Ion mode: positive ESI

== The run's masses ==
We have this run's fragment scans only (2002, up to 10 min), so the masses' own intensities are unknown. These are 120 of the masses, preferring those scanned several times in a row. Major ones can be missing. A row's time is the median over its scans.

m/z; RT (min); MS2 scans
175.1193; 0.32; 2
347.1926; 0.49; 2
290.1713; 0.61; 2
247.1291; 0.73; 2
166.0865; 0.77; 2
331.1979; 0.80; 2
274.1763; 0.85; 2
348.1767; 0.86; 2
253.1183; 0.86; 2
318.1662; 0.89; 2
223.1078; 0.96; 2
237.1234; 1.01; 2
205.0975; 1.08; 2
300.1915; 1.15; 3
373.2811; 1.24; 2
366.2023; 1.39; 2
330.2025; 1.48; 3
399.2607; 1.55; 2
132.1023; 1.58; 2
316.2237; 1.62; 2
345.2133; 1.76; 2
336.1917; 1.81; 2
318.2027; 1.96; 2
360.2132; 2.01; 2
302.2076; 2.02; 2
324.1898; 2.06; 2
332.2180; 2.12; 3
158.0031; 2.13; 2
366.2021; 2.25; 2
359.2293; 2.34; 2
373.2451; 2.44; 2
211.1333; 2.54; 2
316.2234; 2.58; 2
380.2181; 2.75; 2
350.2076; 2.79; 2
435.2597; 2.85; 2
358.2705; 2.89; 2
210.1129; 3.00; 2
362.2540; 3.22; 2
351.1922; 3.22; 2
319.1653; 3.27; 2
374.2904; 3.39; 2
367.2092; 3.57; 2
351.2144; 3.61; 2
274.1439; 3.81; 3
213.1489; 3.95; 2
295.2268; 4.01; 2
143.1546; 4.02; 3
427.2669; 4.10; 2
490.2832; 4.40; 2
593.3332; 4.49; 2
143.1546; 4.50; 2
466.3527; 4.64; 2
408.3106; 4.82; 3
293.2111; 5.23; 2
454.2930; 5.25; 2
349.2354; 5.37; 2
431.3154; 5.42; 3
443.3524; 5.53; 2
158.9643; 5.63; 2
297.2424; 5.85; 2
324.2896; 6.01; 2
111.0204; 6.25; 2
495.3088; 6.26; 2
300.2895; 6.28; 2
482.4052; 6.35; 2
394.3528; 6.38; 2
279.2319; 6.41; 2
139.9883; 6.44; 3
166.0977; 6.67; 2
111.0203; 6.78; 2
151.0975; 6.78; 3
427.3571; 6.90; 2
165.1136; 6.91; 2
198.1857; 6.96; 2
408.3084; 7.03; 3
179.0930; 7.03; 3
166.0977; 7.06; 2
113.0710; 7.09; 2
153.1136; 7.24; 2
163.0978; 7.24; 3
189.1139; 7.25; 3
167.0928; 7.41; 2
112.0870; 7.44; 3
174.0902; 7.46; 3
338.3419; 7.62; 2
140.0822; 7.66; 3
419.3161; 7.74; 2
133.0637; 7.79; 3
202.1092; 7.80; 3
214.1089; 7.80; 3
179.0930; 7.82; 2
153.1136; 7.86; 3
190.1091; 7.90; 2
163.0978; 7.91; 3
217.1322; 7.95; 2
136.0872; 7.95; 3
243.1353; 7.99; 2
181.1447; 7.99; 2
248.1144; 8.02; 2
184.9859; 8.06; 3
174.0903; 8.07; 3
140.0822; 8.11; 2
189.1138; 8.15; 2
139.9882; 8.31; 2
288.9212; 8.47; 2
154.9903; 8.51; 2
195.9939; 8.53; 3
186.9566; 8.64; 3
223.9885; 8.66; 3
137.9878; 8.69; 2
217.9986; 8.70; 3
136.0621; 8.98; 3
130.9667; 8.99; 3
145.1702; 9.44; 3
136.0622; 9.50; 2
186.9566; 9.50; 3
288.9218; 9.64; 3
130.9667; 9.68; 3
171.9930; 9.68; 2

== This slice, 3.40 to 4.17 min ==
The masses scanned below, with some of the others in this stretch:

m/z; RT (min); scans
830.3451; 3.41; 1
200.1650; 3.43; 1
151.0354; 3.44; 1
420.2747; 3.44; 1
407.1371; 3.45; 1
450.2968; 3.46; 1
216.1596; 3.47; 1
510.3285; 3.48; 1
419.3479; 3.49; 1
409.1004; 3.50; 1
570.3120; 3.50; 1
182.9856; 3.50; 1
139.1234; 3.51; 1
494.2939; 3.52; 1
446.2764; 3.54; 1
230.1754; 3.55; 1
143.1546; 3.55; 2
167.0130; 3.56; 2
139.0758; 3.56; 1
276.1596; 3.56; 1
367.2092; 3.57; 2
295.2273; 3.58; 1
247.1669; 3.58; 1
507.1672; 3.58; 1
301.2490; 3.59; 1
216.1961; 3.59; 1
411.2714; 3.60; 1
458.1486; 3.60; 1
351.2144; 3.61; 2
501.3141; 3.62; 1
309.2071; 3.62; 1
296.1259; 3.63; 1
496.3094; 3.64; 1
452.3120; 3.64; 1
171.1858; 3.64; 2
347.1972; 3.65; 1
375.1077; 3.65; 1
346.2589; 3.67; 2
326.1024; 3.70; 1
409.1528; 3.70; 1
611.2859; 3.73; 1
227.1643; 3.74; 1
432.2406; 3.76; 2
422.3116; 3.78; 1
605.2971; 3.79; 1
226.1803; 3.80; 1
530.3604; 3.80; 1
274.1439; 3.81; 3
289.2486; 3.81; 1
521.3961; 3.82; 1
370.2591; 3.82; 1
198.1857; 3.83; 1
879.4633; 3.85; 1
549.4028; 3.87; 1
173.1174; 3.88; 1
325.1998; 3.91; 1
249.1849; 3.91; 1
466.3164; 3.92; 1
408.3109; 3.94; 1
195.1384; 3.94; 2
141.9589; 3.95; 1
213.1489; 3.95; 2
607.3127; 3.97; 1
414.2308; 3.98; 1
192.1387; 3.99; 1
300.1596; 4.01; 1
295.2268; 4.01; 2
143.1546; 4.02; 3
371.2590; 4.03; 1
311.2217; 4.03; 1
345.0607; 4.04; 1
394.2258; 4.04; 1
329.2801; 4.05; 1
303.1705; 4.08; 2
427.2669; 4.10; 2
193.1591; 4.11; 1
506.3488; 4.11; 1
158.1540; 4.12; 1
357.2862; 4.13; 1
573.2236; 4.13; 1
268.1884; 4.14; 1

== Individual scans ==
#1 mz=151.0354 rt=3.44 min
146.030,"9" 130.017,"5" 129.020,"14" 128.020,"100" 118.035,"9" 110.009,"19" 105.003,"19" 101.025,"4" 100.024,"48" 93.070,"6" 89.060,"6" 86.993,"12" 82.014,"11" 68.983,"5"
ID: Likely magnesium adduct ion: MgC5H7N2O2+.

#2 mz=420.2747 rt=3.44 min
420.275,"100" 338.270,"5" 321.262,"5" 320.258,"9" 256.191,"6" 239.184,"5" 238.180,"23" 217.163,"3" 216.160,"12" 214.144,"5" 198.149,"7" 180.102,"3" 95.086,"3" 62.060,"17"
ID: Best ion formula, uncertain: C24H38NO5+.
Peaks:
420.275 = C24H38NO5+ (precursor)
338.270 = C20H36NO3+
320.258 = C20H34NO2+
256.191 = C14H26NO3+
238.180 = C14H24NO2+
216.160 = C11H22NO3+
214.144 = C11H20NO3+
198.149 = C11H20NO2+
180.102 = C10H14NO2+
95.086 = C7H11+
62.060 = C2H8NO+
Possible structures for C24H34O5 [M+NH4]+ (probability):
Clascoterone, CCC(=O)OC1(C(=O)CO)CCC2C3CCC4=CC(=O)CCC4(C)C3CCC21C, p=10%
something else, p=90%

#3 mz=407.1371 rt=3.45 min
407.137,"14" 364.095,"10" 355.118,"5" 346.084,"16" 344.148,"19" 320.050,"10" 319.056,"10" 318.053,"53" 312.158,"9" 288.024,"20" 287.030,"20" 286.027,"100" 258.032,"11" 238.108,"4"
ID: [M+H]+ of C20H23ClN2O5, probably Amlodipine metabolite M9, CCOC(=O)c1c(COCCN)nc(C)c(C(=O)OC)c1-c1ccccc1Cl. Much of the strong signal is not assigned to this ion.

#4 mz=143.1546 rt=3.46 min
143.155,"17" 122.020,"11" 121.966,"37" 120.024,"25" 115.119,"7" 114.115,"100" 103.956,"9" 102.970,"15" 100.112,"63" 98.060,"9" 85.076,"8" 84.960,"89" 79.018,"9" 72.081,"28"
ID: Ion C8H19N2+, likely [M+H]+ of C8H18N2; structure open.
Peaks:
143.155 = C8H19N2+ (precursor)
100.112 = C6H14N+
85.076 = C4H9N2+
72.081 = C4H10N+

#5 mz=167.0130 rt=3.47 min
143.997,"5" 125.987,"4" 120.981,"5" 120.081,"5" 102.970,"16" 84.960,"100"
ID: Reads as inorganic or metal-containing ion.

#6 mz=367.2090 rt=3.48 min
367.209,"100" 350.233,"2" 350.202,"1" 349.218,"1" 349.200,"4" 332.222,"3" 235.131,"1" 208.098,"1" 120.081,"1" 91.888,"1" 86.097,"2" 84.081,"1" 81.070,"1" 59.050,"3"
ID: Losses from the precursor: H2O to 349.200. Low-mass fragments fit 120.081 C8H10N+, 86.097 C5H12N+, 84.081 C5H10N+, 81.070 C6H9+, 59.050 C3H7O+. Formula: undetermined. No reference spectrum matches.

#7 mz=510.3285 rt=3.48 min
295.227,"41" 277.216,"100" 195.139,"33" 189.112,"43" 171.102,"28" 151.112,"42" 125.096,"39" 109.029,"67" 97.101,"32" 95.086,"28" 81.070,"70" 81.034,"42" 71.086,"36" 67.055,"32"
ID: Ion C24H48NO10+, likely [M+NH4]+ of C24H44O10; structure open.
Peaks:
277.216 = C18H29O2+
195.139 = C12H19O2+
189.112 = C9H17O4+
171.102 = C9H15O3+
151.112 = C10H15O+
125.096 = C8H13O+
109.029 = C6H5O2+
97.101 = C7H13+
95.086 = C7H11+
81.070 = C6H9+
81.034 = C5H5O+
71.086 = C5H11+
67.055 = C5H7+

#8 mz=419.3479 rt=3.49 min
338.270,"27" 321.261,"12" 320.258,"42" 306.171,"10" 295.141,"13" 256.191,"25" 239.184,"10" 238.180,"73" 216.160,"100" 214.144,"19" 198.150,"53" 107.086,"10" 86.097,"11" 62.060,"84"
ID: Low-mass fragments fit 107.086 C8H11+, 86.097 C5H12N+, 62.060 C2H8NO+. Formula: undetermined. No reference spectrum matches.

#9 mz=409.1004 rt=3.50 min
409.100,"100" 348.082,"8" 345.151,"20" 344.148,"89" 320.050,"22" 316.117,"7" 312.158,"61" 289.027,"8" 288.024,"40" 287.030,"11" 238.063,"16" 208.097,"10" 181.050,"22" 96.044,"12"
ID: Low-mass fragments fit 96.044 C5H6NO+. Tentative formulas, best first: C17H21N4O4S2+, score 0.30. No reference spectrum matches.

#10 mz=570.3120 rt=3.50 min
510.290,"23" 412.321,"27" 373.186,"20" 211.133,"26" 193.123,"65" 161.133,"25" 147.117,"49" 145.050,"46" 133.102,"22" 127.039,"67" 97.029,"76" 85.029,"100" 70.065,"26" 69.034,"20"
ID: Best ion formula, uncertain: C25H48NO13+.
Peaks:
510.290 = C23H44NO11+
211.133 = C12H19O3+
193.123 = C12H17O2+
161.133 = C12H17+
147.117 = C11H15+
145.050 = C6H9O4+
133.102 = C10H13+
127.039 = C6H7O3+
97.029 = C5H5O2+
85.029 = C4H5O2+
70.065 = C4H8N+
69.034 = C4H5O+

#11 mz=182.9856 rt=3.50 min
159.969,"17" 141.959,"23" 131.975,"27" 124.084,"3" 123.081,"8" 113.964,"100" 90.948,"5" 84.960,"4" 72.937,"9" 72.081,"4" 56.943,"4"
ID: Reads as inorganic or metal-containing ion.

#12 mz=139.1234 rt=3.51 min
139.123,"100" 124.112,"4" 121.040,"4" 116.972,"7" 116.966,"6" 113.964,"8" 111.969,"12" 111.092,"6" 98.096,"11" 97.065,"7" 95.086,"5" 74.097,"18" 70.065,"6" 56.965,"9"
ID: Best ion formula, uncertain: C8H15N2+. The call may need more than this one scan.

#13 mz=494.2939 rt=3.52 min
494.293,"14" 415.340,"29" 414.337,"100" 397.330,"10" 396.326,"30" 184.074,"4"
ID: Ion C27H44NO5S+, likely [M+H]+ of C27H43NO5S; structure open.
Peaks:
494.293 = C27H44NO5S+ (precursor)
414.337 = C27H44NO2+
396.326 = C27H42NO+

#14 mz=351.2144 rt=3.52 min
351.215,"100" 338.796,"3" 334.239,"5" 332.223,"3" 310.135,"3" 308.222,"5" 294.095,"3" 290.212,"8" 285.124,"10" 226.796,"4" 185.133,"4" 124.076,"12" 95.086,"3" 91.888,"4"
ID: Low-mass fragments fit 124.076 C7H10NO+, 95.086 C7H11+. Formula: undetermined. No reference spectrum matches.

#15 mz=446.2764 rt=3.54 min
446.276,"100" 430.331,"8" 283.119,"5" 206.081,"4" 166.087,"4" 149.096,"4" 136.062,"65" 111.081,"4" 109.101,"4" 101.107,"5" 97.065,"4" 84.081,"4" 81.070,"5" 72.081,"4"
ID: Low-mass fragments fit 149.096 C10H13O+, 136.062 C5H6N5+, 111.081 C7H11O+, 109.101 C8H13+, 101.107 C5H13N2+, 97.065 C6H9O+, 84.081 C5H10N+, 81.070 C6H9+, 72.081 C4H10N+. Tentative formulas, best first: C23H36N5O4+, score 0.27. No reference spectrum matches.

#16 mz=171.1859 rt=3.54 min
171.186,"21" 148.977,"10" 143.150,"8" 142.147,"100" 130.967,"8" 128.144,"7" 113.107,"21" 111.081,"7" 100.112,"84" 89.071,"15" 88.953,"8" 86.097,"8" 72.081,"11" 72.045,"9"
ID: Ion C10H23N2+, likely [M+H]+ of C10H22N2; structure open.
Peaks:
171.186 = C10H23N2+ (precursor)
128.144 = C8H18N+
113.107 = C6H13N2+
100.112 = C6H14N+
86.097 = C5H12N+
72.081 = C4H10N+
Possible structures for C10H22N2 [M+H]+ (probability):
N,N,N',N'-tetraethylethene-1,2-diamine, CCN(C=CN(CC)CC)CC, p=15%
something else, p=85%

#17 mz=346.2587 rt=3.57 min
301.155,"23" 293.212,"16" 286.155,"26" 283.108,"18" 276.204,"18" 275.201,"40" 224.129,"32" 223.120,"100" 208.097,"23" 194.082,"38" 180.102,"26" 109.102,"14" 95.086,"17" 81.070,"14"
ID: Composition C18H36NO5+; not identified further. This scan alone may not settle the call. Much of the strong signal is not assigned to this ion.

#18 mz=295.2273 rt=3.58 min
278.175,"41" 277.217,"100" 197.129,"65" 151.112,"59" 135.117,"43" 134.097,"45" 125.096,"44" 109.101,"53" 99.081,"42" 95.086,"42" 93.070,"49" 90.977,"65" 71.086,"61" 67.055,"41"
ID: Losses from the precursor: H2O to 277.217. Low-mass fragments fit 151.112 C10H15O+, 135.117 C10H15+, 125.096 C8H13O+, 109.101 C8H13+, 99.081 C6H11O+, 95.086 C7H11+, 93.070 C7H9+, 71.086 C5H11+, 67.055 C5H7+. Formula: undetermined. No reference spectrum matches.

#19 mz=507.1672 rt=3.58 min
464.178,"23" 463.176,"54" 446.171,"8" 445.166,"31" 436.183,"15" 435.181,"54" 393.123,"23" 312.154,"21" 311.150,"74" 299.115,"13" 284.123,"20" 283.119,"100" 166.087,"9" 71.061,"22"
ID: Ion C21H27N6O7S+, likely [M+H]+ of C21H26N6O7S; structure open.
Peaks:
463.176 = C20H27N6O5S+
445.166 = C20H25N6O4S+
435.181 = C19H27N6O4S+
393.123 = C17H21N4O5S+
166.087 = C9H12NO2+
71.061 = C3H7N2+
Possible structures for C21H26N6O7S [M+H]+ (probability):
CCCc1nn(C)c2c(=O)[nH]c(-c3cc(S(=O)(=O)NCCNC(=O)C(=O)O)ccc3OCC)nc12 (in silico), p=15%
CCCc1nc(C)c2c(=O)[nH]c(-c3cc(S(=O)(=O)NCCNC(=O)C(=O)O)ccc3OCC)nn12, p=4%
something else, p=81%

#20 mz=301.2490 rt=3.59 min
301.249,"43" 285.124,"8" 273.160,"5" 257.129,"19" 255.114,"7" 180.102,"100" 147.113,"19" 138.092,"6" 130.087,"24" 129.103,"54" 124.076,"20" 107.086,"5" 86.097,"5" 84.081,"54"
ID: Ion C16H33N2O3+, likely [M+H]+ of C16H32N2O3; structure open.
Peaks:
301.249 = C16H33N2O3+ (precursor)
147.113 = C6H15N2O2+
138.092 = C8H12NO+
130.087 = C6H12NO2+
129.103 = C6H13N2O+
124.076 = C7H10NO+
107.086 = C8H11+
86.097 = C5H12N+
84.081 = C5H10N+

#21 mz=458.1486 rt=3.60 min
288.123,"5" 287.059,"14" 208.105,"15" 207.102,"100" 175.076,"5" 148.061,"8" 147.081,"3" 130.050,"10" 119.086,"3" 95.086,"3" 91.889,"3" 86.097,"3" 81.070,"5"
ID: Ion C20H28NO9S+, likely [M+NH4]+ of C20H24O9S; structure open.
Peaks:
288.123 = C16H18NO4+
287.059 = C12H15O6S+
207.102 = C12H15O3+
175.076 = C11H11O2+
81.070 = C6H9+

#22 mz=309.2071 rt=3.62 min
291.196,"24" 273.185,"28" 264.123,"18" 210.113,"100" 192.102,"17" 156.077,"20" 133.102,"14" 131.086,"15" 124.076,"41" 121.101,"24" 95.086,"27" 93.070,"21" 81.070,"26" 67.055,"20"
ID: Best ion formula, uncertain: C18H29O4+.
Peaks:
291.196 = C18H27O3+
273.185 = C18H25O2+
133.102 = C10H13+
131.086 = C10H11+
121.101 = C9H13+
95.086 = C7H11+
93.070 = C7H9+
81.070 = C6H9+
67.055 = C5H7+

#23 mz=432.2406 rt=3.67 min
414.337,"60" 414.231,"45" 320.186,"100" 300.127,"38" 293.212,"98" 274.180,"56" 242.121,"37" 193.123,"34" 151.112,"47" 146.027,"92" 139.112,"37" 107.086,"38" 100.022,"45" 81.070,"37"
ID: Best ion formula, uncertain: C21H38NO6S+. This scan alone may not settle the call.
Peaks:
414.231 = C21H36NO5S+
320.186 = C18H26NO4+
300.127 = C14H22NO4S+
293.212 = C18H29O3+
242.121 = C12H20NO2S+
193.123 = C12H17O2+
151.112 = C10H15O+
146.027 = C5H8NO2S+
139.112 = C9H15O+
107.086 = C8H11+
100.022 = C4H6NS+
81.070 = C6H9+

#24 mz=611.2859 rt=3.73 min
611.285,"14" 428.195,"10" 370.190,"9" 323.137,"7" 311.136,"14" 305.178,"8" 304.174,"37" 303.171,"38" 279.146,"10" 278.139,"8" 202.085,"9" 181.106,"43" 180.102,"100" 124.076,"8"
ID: Ion C33H40N4NaO6+, likely [M+Na]+ of C33H40N4O6; structure open.
Peaks:
611.285 = C33H40N4NaO6+ (precursor)
428.195 = C24H27N3NaO3+
370.190 = C22H25N3NaO+
323.137 = C17H20N2NaO3+
304.174 = C12H27NNaO6+
303.171 = C17H23N2O3+
278.139 = C15H20NO4+
202.085 = C10H13NNaO2+
180.102 = C10H14NO2+
124.076 = C7H10NO+
Possible structures for C33H40N4O6 [M+Na]+ (probability):
C=CC1=C(C)C(Cc2[nH]c(Cc3[nH]c(CC4NC(=O)C(C)=C4C=C)c(C)c3CCC(=O)O)c(CCC(=O)O)c2C)NC1=O, p=23%
something else, p=77%

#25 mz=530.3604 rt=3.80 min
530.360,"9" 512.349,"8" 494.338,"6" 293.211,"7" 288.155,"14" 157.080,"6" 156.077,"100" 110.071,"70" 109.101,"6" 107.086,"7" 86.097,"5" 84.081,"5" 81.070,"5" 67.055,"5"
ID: Likely His-CDCA, CC(CCC(=O)NC(Cc1cnc[nH]1)C(=O)O)C1CCC2C3C(O)CC4CC(O)CCC4(C)C3CCC12C or a close isomer (C30H47N3O5, [M+H]+). Likely class: Steroids and steroid derivatives.
Peaks:
530.360 = C30H48N3O5+ (precursor)
512.349 = C30H46N3O4+
494.338 = C30H44N3O3+
293.211 = C18H29O3+
288.155 = C12H22N3O5+
156.077 = C6H10N3O2+
110.071 = C5H8N3+
109.101 = C8H13+
107.086 = C8H11+
86.097 = C5H12N+
84.081 = C5H10N+
81.070 = C6H9+
67.055 = C5H7+

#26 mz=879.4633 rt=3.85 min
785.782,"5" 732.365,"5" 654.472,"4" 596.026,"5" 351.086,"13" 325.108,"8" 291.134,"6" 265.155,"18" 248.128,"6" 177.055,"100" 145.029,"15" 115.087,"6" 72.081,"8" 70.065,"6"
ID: Low-mass fragments fit 115.087 C5H11N2O+, 72.081 C4H10N+, 70.065 C4H8N+. Formula: undetermined. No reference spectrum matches.

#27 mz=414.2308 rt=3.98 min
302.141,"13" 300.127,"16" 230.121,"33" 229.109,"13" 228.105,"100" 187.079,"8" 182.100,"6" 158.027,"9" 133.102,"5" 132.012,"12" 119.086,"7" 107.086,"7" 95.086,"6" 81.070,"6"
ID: Best ion formula, uncertain: C21H36NO5S+. This ion alone may not settle the call.
Peaks:
300.127 = C14H22NO4S+
230.121 = C11H20NO2S+
228.105 = C11H18NO2S+
187.079 = C9H15O2S+
182.100 = C10H16NS+
158.027 = C6H8NO2S+
133.102 = C10H13+
132.012 = C4H6NO2S+
119.086 = C9H11+
107.086 = C8H11+
95.086 = C7H11+
81.070 = C6H9+

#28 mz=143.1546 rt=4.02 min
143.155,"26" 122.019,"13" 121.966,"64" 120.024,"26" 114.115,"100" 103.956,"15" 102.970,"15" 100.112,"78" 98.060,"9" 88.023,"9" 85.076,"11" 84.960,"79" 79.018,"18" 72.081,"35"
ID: Ion C8H19N2+, likely [M+H]+ of C8H18N2; structure open.

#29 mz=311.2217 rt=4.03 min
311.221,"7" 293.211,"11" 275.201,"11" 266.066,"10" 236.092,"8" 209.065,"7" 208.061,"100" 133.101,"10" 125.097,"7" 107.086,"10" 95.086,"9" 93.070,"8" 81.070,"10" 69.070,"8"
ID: Composition C18H31O4+; not identified further. This scan alone may not settle the call. Much of the strong signal is not assigned to this ion.

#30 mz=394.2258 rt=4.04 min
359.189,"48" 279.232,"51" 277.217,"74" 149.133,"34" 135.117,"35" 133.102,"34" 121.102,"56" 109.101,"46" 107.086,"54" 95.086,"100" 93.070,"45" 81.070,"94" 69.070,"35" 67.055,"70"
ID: Ion C18H36NO6S+, likely [M+NH4]+ of C18H32O6S; structure open.
Peaks:
359.189 = C18H31O5S+
149.133 = C11H17+
135.117 = C10H15+
133.102 = C10H13+
121.102 = C9H13+
109.101 = C8H13+
107.086 = C8H11+
95.086 = C7H11+
93.070 = C7H9+
81.070 = C6H9+
69.070 = C5H9+
67.055 = C5H7+

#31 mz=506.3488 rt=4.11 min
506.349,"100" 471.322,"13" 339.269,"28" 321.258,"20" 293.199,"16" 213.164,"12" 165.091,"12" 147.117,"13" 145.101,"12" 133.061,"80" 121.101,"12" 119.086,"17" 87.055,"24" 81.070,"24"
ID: Best ion formula, uncertain: C29H48NO6+.
Peaks:
506.349 = C29H48NO6+ (precursor)
339.269 = C24H35O+
293.199 = C17H27NO3+•
213.164 = C16H21+
165.091 = C10H13O2+
147.117 = C11H15+
145.101 = C11H13+
121.101 = C9H13+
119.086 = C9H11+
81.070 = C6H9+
Possible structures (probability):
CC(=O)OC1CC2CC(C)(O)CCC2(C)C2CCC3(C)C(C(C)CCC(=O)NCC(=O)O)CCC3C12 as [M+H]+, p=14%
CCC(=O)OC1CC2C(CCC3CC(O)CCC32C)C2CCC(C(C)CCC(=O)NCC(=O)O)C12C as [M+H]+, p=6%
C=C(C)C(=O)OC1CCC2(C)C(CCC3C2CC(=O)OC2(C)C(C(C)CCC(=O)OC)CCC32)C1 as [M+NH4]+, p=3%
something else, p=77%

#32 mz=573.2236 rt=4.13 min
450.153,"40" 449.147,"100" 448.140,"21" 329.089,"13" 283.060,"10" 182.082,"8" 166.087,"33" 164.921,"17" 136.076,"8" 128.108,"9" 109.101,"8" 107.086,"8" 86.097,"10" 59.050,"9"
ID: Low-mass fragments fit 166.087 C9H12NO2+, 136.076 C8H10NO+, 128.108 C7H14NO+, 109.101 C8H13+, 107.086 C8H11+, 86.097 C5H12N+, 59.050 C3H7O+. Formula: undetermined. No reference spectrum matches.

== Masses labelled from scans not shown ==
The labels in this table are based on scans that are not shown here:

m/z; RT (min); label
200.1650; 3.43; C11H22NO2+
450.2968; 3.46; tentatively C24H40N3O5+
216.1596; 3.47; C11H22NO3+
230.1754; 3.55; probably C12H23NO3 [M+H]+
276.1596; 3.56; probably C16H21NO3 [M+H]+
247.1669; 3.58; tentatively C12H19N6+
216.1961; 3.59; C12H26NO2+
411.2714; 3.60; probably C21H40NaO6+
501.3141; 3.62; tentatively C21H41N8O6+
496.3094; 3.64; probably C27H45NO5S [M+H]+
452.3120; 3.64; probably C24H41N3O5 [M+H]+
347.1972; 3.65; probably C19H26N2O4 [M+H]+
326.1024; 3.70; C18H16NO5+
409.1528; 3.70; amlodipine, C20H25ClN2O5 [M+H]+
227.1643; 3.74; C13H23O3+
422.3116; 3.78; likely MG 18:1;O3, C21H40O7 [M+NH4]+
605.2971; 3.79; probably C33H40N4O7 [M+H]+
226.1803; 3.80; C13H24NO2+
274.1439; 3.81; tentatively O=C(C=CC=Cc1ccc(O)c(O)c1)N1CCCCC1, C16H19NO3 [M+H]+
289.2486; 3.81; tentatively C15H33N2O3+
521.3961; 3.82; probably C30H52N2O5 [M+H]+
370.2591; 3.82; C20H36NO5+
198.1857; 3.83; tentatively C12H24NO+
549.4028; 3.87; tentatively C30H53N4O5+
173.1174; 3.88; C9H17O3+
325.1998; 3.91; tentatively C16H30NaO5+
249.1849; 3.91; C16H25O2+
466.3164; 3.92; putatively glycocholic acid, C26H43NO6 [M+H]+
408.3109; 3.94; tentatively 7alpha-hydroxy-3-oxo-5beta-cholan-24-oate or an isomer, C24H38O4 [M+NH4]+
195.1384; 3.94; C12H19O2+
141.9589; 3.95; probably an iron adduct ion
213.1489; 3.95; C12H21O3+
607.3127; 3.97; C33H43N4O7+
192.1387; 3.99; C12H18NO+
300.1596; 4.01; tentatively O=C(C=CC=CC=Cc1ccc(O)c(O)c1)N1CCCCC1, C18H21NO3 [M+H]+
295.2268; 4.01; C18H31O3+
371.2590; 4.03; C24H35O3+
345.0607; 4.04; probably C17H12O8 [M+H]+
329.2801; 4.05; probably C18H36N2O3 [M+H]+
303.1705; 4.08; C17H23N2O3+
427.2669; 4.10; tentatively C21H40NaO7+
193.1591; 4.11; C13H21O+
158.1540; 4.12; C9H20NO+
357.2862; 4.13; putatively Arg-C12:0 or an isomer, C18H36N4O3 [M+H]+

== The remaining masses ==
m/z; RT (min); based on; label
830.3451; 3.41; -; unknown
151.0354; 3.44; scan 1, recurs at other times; probably a magnesium adduct ion (perhaps background, or a peak's tail)
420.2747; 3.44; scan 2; tentatively C24H38NO5+
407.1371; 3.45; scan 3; likely Amlodipine metabolite M9, C20H23ClN2O5 [M+H]+ (the spectrum may be mixed)
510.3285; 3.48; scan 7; probably C24H44O10 [M+NH4]+
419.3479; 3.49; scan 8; unknown
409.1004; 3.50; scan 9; unknown
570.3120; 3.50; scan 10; tentatively C25H48NO13+
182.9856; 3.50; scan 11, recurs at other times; probably an inorganic or metal-containing ion (perhaps background, or a peak's tail)
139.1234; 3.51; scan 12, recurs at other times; tentatively C8H15N2+ (perhaps background, or a peak's tail)
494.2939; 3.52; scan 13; probably C27H43NO5S [M+H]+
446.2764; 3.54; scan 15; unknown
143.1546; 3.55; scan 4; probably C8H18N2 [M+H]+
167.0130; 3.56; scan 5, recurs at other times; probably an inorganic or metal-containing ion (perhaps background, or a peak's tail)
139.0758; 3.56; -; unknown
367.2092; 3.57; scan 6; unknown
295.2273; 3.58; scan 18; unknown
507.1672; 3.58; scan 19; probably C21H26N6O7S [M+H]+
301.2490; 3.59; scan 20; probably C16H32N2O3 [M+H]+
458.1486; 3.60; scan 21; probably C20H24O9S [M+NH4]+
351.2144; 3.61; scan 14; unknown
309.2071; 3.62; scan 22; tentatively C18H29O4+
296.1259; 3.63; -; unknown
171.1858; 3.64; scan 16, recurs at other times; probably C10H22N2 [M+H]+ (perhaps background, or a peak's tail)
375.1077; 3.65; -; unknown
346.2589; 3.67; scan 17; probably C18H36NO5+ (the spectrum may be mixed)
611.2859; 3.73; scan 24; probably C33H40N4O6 [M+Na]+
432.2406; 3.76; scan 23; tentatively C21H38NO6S+
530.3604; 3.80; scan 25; likely His-CDCA or an isomer, C30H47N3O5 [M+H]+
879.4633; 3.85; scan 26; unknown
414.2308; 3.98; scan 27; tentatively C21H36NO5S+
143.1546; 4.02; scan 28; probably C8H18N2 [M+H]+
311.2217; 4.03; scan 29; probably C18H31O4+ (the spectrum may be mixed)
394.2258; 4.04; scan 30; probably C18H32O6S [M+NH4]+
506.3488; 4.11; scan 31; tentatively C29H48NO6+
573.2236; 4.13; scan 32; unknown
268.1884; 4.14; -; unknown